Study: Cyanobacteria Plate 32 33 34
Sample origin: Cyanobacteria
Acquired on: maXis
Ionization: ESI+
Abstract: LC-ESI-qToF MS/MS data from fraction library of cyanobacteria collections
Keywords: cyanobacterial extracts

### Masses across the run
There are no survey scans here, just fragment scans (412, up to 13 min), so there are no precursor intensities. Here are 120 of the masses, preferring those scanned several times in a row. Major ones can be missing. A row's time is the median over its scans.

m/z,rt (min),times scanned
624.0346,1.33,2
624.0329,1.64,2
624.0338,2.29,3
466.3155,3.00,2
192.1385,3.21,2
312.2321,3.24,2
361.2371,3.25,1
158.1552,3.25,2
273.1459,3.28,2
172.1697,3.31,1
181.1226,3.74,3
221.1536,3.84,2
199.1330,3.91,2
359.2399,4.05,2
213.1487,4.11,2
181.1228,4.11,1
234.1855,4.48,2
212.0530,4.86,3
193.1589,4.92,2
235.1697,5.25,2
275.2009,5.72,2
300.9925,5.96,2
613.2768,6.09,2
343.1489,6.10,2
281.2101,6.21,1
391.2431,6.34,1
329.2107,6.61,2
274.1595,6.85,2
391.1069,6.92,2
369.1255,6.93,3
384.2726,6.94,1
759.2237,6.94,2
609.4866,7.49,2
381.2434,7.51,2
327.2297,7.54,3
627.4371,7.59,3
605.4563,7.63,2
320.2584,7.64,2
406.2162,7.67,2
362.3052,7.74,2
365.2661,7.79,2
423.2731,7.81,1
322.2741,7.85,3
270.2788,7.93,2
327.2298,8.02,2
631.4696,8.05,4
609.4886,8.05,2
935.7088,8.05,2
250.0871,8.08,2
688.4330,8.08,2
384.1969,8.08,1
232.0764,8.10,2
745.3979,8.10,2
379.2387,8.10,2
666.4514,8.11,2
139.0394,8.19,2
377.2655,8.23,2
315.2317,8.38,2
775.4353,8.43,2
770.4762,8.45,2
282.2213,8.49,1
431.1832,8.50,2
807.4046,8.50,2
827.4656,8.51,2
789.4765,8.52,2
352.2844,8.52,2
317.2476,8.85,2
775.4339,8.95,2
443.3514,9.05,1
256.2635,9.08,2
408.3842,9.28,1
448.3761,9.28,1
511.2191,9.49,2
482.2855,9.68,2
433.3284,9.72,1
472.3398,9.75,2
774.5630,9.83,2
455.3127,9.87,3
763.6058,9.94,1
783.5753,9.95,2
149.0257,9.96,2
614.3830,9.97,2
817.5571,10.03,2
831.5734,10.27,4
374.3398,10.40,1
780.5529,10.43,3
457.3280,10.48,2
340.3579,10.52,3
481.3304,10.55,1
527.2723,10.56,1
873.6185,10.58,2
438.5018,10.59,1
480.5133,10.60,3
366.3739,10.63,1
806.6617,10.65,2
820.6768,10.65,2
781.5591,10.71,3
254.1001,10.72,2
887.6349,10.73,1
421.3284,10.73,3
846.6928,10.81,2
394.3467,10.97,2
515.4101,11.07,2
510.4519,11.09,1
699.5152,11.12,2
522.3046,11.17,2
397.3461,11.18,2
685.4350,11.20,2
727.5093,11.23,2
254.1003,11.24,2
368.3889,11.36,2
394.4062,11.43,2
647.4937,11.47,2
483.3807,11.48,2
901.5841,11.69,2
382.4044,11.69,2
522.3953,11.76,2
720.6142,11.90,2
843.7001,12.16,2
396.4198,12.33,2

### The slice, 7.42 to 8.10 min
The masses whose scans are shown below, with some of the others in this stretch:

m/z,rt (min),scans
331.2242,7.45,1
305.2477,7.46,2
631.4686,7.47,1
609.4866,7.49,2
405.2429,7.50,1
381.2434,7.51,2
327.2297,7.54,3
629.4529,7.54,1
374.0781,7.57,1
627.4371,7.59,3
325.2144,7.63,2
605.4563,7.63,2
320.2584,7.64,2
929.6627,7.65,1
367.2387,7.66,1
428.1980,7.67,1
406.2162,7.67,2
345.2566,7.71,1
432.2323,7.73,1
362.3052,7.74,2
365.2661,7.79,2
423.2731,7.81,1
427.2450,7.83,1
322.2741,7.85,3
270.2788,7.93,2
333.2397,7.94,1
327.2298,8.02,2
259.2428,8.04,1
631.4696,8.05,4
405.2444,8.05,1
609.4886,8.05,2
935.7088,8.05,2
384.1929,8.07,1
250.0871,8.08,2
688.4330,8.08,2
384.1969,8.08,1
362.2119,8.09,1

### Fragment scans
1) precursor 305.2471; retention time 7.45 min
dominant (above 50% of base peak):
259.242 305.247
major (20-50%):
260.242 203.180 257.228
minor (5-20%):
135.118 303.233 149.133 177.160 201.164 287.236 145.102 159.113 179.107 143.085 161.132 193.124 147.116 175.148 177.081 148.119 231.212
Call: Likely formula C20H32O2 ([M+H]+, ion C20H33O2+).
Fragment ions: 305.247 precursor | 287.236 C20H31O+ (H2O lost) | 259.242 C19H31+ (CH2O2 lost) | 257.228 C19H29+ (CH4O2 lost) | 231.212 C17H27+ (C3H6O2 lost) | 203.180 C15H23+ | 201.164 C15H21+ | 179.107 C11H15O2+ | 175.148 C13H19+ | 161.132 C12H17+ | 149.133 C11H17+ | 147.116 C11H15+ | 145.102 C11H13+ | 143.085 C11H11+ | 135.118 C10H15+
Structure candidates for C20H32O2 [M+H]+, most likely first: 8(14)-Abietenic acid, CC(C)C1C=C2CCC3C(C)(C(=O)O)CCCC3(C)C2CC1 (15%) | Dihydroisopimaric acid, CCC1(C)CCC2C(=CCC3C(C)(C(=O)O)CCCC23C)C1 (10%) | CC12CCC3C(CCC4C(C)(C(=O)O)CCCC34C)(CC1)C2 (4%) | something else (71%)

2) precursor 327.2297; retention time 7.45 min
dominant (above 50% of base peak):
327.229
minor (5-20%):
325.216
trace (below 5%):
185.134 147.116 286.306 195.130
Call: Elutes with scan 1, and together they fit one molecule, C20H32O2, as [M+H]+ there and [M+Na]+ here. The ion is then C20H32NaO2+.

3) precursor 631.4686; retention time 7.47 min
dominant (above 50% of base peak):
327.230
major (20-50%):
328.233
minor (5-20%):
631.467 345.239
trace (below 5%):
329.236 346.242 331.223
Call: Comes out with scan 1, and the two masses fit one molecule, C20H32O2, as [M+H]+ there and [2M+Na]+ here. The ion is then C40H64NaO4+.
Fragment ions: 631.467 precursor | 345.239 C20H34NaO3+

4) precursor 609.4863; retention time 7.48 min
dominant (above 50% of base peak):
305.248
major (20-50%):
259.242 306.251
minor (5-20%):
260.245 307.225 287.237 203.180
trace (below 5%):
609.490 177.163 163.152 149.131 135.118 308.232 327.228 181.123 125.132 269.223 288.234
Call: Comes out with scan 1, and the two masses fit one molecule, C20H32O2, as [M+H]+ there and [2M+H]+ here. The ion is then C40H65O4+.
Fragment ions: 609.490 precursor | 307.225 C19H31O3+ | 305.248 C20H33O2+ | 287.237 C20H31O+ | 259.242 C19H31+ | 203.180 C15H23+ | 177.163 C13H21+

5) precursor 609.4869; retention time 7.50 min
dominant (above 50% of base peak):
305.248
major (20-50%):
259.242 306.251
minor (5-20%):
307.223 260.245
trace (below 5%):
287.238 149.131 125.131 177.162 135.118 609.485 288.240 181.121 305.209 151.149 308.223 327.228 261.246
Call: Elutes with scan 1, and together they fit one molecule, C20H32O2, as [M+H]+ there and [2M+H]+ here. The ion is then C40H65O4+.
Fragment ions: 609.485 precursor | 305.248 C20H33O2+ | 287.238 C20H31O+ | 259.242 C19H31+

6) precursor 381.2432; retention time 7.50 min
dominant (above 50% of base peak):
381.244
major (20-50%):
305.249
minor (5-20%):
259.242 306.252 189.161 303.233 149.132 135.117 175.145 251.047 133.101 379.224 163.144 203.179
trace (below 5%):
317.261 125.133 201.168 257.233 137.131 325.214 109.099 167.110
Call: Tentative composition C25H33O3+.

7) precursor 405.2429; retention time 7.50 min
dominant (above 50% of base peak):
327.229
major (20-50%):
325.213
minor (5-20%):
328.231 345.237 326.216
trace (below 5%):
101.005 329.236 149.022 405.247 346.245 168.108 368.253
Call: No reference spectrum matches. Formula candidates: C19H37N2O5S+, score 0.17.

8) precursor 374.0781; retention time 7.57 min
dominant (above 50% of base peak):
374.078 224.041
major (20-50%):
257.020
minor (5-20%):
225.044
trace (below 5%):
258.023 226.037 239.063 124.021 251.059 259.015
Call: Likely formula C21H15N3S2 ([M+H]+, ion C21H16N3S2+).
Fragment ions: 374.078 precursor | 257.020 C13H9N2S2+ | 224.041 C13H8N2S+•

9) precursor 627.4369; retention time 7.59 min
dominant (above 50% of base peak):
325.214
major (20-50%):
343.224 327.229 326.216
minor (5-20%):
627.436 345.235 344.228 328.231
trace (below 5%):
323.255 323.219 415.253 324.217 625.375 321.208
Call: The ion is C40H60NaO4+.
Fragment ions: 627.436 precursor | 343.224 C20H32NaO3+ | 327.229 C20H32NaO2+ | 325.214 C20H30NaO2+ | 323.255 C18H36NaO3+

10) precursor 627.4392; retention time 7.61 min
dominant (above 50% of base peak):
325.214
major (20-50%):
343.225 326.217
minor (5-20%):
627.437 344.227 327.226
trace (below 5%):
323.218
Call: The ion is C40H60NaO4+. Class: Prenol lipids.
Fragment ions: 627.437 precursor | 323.218 C17H32NaO4+

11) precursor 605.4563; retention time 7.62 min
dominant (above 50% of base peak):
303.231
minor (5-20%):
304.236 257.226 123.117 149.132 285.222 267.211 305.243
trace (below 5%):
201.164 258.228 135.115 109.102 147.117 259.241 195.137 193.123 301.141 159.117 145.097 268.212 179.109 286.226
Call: The ion is C40H61O4+.
Fragment ions: 303.231 C20H31O2+ | 285.222 C20H29O+ | 267.211 C20H27+ | 257.226 C19H29+ | 201.164 C15H21+ | 149.132 C11H17+ | 123.117 C9H15+

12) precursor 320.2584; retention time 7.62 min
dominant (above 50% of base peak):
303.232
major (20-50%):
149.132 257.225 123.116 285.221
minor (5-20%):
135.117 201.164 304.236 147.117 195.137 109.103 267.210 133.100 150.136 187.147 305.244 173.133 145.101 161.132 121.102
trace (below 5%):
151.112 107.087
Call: The ion is C20H34NO2+.
Fragment ions: 303.232 C20H31O2+ (NH3 lost) | 285.221 C20H29O+ (H2O + NH3 lost) | 267.210 C20H27+ (2 H2O + NH3 lost) | 257.225 C19H29+ (CH5NO2 lost) | 201.164 C15H21+ | 195.137 C12H19O2+ | 187.147 C14H19+ | 173.133 C13H17+ | 161.132 C12H17+ | 151.112 C10H15O+ | 149.132 C11H17+ | 147.117 C11H15+ | 145.101 C11H13+ | 135.117 C10H15+ | 123.116 C9H15+ | 121.102 C9H13+

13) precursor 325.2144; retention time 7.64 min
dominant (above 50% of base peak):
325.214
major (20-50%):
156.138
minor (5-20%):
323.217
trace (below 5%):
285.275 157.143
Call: The ion is C20H30NaO2+. This ion alone may not settle the call.

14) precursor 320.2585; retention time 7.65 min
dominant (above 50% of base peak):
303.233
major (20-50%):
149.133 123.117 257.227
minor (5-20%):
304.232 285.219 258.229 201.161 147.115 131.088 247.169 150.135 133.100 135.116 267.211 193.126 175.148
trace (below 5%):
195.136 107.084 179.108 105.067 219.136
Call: The ion is C20H34NO2+.
Fragment ions: 303.233 C20H31O2+ (NH3 lost) | 267.211 C20H27+ (2 H2O + NH3 lost) | 257.227 C19H29+ (CH5NO2 lost) | 247.169 C16H23O2+ (C4H11N lost) | 175.148 C13H19+ | 149.133 C11H17+ | 135.116 C10H15+ | 123.117 C9H15+
Structure candidates, most likely first: CC12CCC(N)CC1CCC1C2CCC2(C)C(C(=O)O)CCC12 as [M+H]+ (9%) | (5xi,9xi,13alpha)-Pimara-7,15-dien-18-oic acid, C=CC1(C)CCC2C(=CCC3C(C)(C(=O)O)CCCC23C)C1 as [M+NH4]+ (6%) | something else (85%)

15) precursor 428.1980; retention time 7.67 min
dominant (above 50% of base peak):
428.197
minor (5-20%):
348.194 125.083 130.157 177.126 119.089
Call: Tentative composition C29H27NNaO+. This ion alone may not settle the call.

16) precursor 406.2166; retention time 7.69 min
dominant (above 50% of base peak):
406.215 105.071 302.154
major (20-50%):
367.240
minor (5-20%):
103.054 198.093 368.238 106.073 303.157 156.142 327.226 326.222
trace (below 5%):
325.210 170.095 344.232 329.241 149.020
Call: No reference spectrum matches. No confident formula. By mass alone: 105.071 C8H9+, 103.054 C8H7+.

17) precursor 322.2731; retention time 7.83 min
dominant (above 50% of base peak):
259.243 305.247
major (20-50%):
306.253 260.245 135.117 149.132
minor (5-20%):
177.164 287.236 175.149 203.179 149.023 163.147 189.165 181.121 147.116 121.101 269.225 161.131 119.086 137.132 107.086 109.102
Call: Likely formula C20H32O2 ([M+NH4]+, ion C20H36NO2+).
Fragment ions: 305.247 C20H33O2+ (NH3 lost) | 287.236 C20H31O+ (H2O + NH3 lost) | 269.225 C20H29+ (2 H2O + NH3 lost) | 259.243 C19H31+ (CH5NO2 lost) | 203.179 C15H23+ | 189.165 C14H21+ | 177.164 C13H21+ | 175.149 C13H19+ | 163.147 C12H19+ | 149.132 C11H17+ | 147.116 C11H15+ | 137.132 C10H17+ | 135.117 C10H15+ | 121.101 C9H13+ | 119.086 C9H11+ | 109.102 C8H13+ | 107.086 C8H11+

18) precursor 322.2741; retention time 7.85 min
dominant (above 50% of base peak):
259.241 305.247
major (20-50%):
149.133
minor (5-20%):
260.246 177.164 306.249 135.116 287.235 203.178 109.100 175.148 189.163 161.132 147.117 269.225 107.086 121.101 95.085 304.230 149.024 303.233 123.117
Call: The ion is C20H36NO2+.
Fragment ions: 305.247 C20H33O2+ (NH3 lost) | 287.235 C20H31O+ (H2O + NH3 lost) | 269.225 C20H29+ (2 H2O + NH3 lost) | 259.241 C19H31+ (CH5NO2 lost) | 203.178 C15H23+ | 189.163 C14H21+ | 177.164 C13H21+ | 175.148 C13H19+ | 161.132 C12H17+ | 149.133 C11H17+ | 147.117 C11H15+ | 135.116 C10H15+ | 123.117 C9H15+ | 121.101 C9H13+ | 107.086 C8H11+ | 95.085 C7H11+

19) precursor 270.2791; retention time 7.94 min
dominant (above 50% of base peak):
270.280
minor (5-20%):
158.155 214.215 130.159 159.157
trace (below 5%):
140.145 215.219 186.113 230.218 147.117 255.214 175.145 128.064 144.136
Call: The ion is C17H36NO+.
Fragment ions: 270.280 precursor | 214.215 C13H28NO+ (C4H8 lost) | 158.155 C9H20NO+ | 130.159 C8H20N+

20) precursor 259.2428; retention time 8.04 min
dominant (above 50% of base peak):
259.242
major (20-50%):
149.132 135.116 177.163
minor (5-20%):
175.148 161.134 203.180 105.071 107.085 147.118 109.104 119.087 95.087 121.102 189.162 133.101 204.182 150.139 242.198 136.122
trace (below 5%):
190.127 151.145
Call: The ion is C19H31+.
Fragment ions: 259.242 precursor | 203.180 C15H23+ (C4H8 lost) | 177.163 C13H21+ (C6H10 lost) | 175.148 C13H19+ (C6H12 lost) | 149.132 C11H17+ | 147.118 C11H15+ | 135.116 C10H15+ | 133.101 C10H13+ | 121.102 C9H13+ | 107.085 C8H11+

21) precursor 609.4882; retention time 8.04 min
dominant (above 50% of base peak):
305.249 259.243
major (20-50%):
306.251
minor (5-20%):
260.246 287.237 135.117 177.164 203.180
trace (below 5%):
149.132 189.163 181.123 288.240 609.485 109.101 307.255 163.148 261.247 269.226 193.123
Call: The ion is C40H65O4+.
Fragment ions: 609.485 precursor | 305.249 C20H33O2+ | 287.237 C20H31O+ | 259.243 C19H31+ | 203.180 C15H23+ | 177.164 C13H21+ | 135.117 C10H15+

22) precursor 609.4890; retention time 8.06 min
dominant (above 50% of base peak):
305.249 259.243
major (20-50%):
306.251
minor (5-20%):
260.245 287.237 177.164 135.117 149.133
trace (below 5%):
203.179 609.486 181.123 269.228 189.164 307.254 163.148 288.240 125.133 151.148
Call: The ion is C40H65O4+.
Fragment ions: 609.486 precursor | 305.249 C20H33O2+ | 287.237 C20H31O+ | 259.243 C19H31+ | 203.179 C15H23+ | 177.164 C13H21+ | 149.133 C11H17+ | 135.117 C10H15+

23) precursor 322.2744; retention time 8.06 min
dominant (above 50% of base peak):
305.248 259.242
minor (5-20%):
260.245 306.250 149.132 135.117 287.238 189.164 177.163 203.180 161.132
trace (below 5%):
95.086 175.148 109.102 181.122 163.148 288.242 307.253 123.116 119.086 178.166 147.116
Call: The ion is C20H36NO2+.
Fragment ions: 305.248 C20H33O2+ (NH3 lost) | 287.238 C20H31O+ (H2O + NH3 lost) | 259.242 C19H31+ (CH5NO2 lost) | 203.180 C15H23+ | 189.164 C14H21+ | 177.163 C13H21+ | 161.132 C12H17+ | 149.132 C11H17+ | 135.117 C10H15+

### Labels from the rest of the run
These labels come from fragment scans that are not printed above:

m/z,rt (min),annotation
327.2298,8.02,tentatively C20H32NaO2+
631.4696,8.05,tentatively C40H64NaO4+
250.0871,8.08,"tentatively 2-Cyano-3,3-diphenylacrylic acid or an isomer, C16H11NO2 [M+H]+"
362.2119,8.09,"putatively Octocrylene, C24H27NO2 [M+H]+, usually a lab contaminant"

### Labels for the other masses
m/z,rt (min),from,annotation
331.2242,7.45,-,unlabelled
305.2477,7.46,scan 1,probably C20H32O2 [M+H]+
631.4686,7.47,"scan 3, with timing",probably [2M+Na]+ of the molecule that gives 305.2477 (C20H32O2)
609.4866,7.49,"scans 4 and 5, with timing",probably [2M+H]+ of the molecule that gives 305.2477 (C20H32O2)
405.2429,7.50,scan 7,unlabelled
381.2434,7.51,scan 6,tentatively C25H33O3+
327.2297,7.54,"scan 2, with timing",probably [M+Na]+ of the molecule that gives 305.2477 (C20H32O2)
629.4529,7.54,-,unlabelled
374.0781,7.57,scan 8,probably C21H15N3S2 [M+H]+
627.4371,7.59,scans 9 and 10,C40H60NaO4+
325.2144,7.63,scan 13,probably C20H30NaO2+
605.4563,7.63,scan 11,C40H61O4+
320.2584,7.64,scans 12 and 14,C20H34NO2+
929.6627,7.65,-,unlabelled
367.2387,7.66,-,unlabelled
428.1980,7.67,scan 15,tentatively C29H27NNaO+
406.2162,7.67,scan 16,unlabelled
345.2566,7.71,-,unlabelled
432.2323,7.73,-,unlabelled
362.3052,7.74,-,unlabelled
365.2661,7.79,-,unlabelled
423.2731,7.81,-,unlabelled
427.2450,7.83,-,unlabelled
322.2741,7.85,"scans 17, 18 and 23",probably C20H32O2 [M+NH4]+
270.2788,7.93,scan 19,C17H36NO+
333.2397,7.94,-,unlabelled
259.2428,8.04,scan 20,C19H31+
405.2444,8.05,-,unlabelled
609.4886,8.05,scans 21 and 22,C40H65O4+
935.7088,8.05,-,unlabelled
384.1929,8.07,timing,"probably [M+Na]+ of the molecule that gives 362.2119 (putatively Octocrylene), usually a lab contaminant"
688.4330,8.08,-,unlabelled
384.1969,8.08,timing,"probably [M+Na]+ of the molecule that gives 362.2119 (putatively Octocrylene), usually a lab contaminant"

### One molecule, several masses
- At 7.46 min, 4 masses probably come from one molecule, C20H32O2: 305.2477 [M+H]+, 327.2297 [M+Na]+, 609.4866 [2M+H]+ and 631.4686 [2M+Na]+.
- At 8.09 min, 3 masses probably come from one molecule, putatively Octocrylene (C24H27NO2), usually a lab contaminant: 362.2119 [M+H]+, 384.1929 [M+Na]+ and 384.1969 [M+Na]+.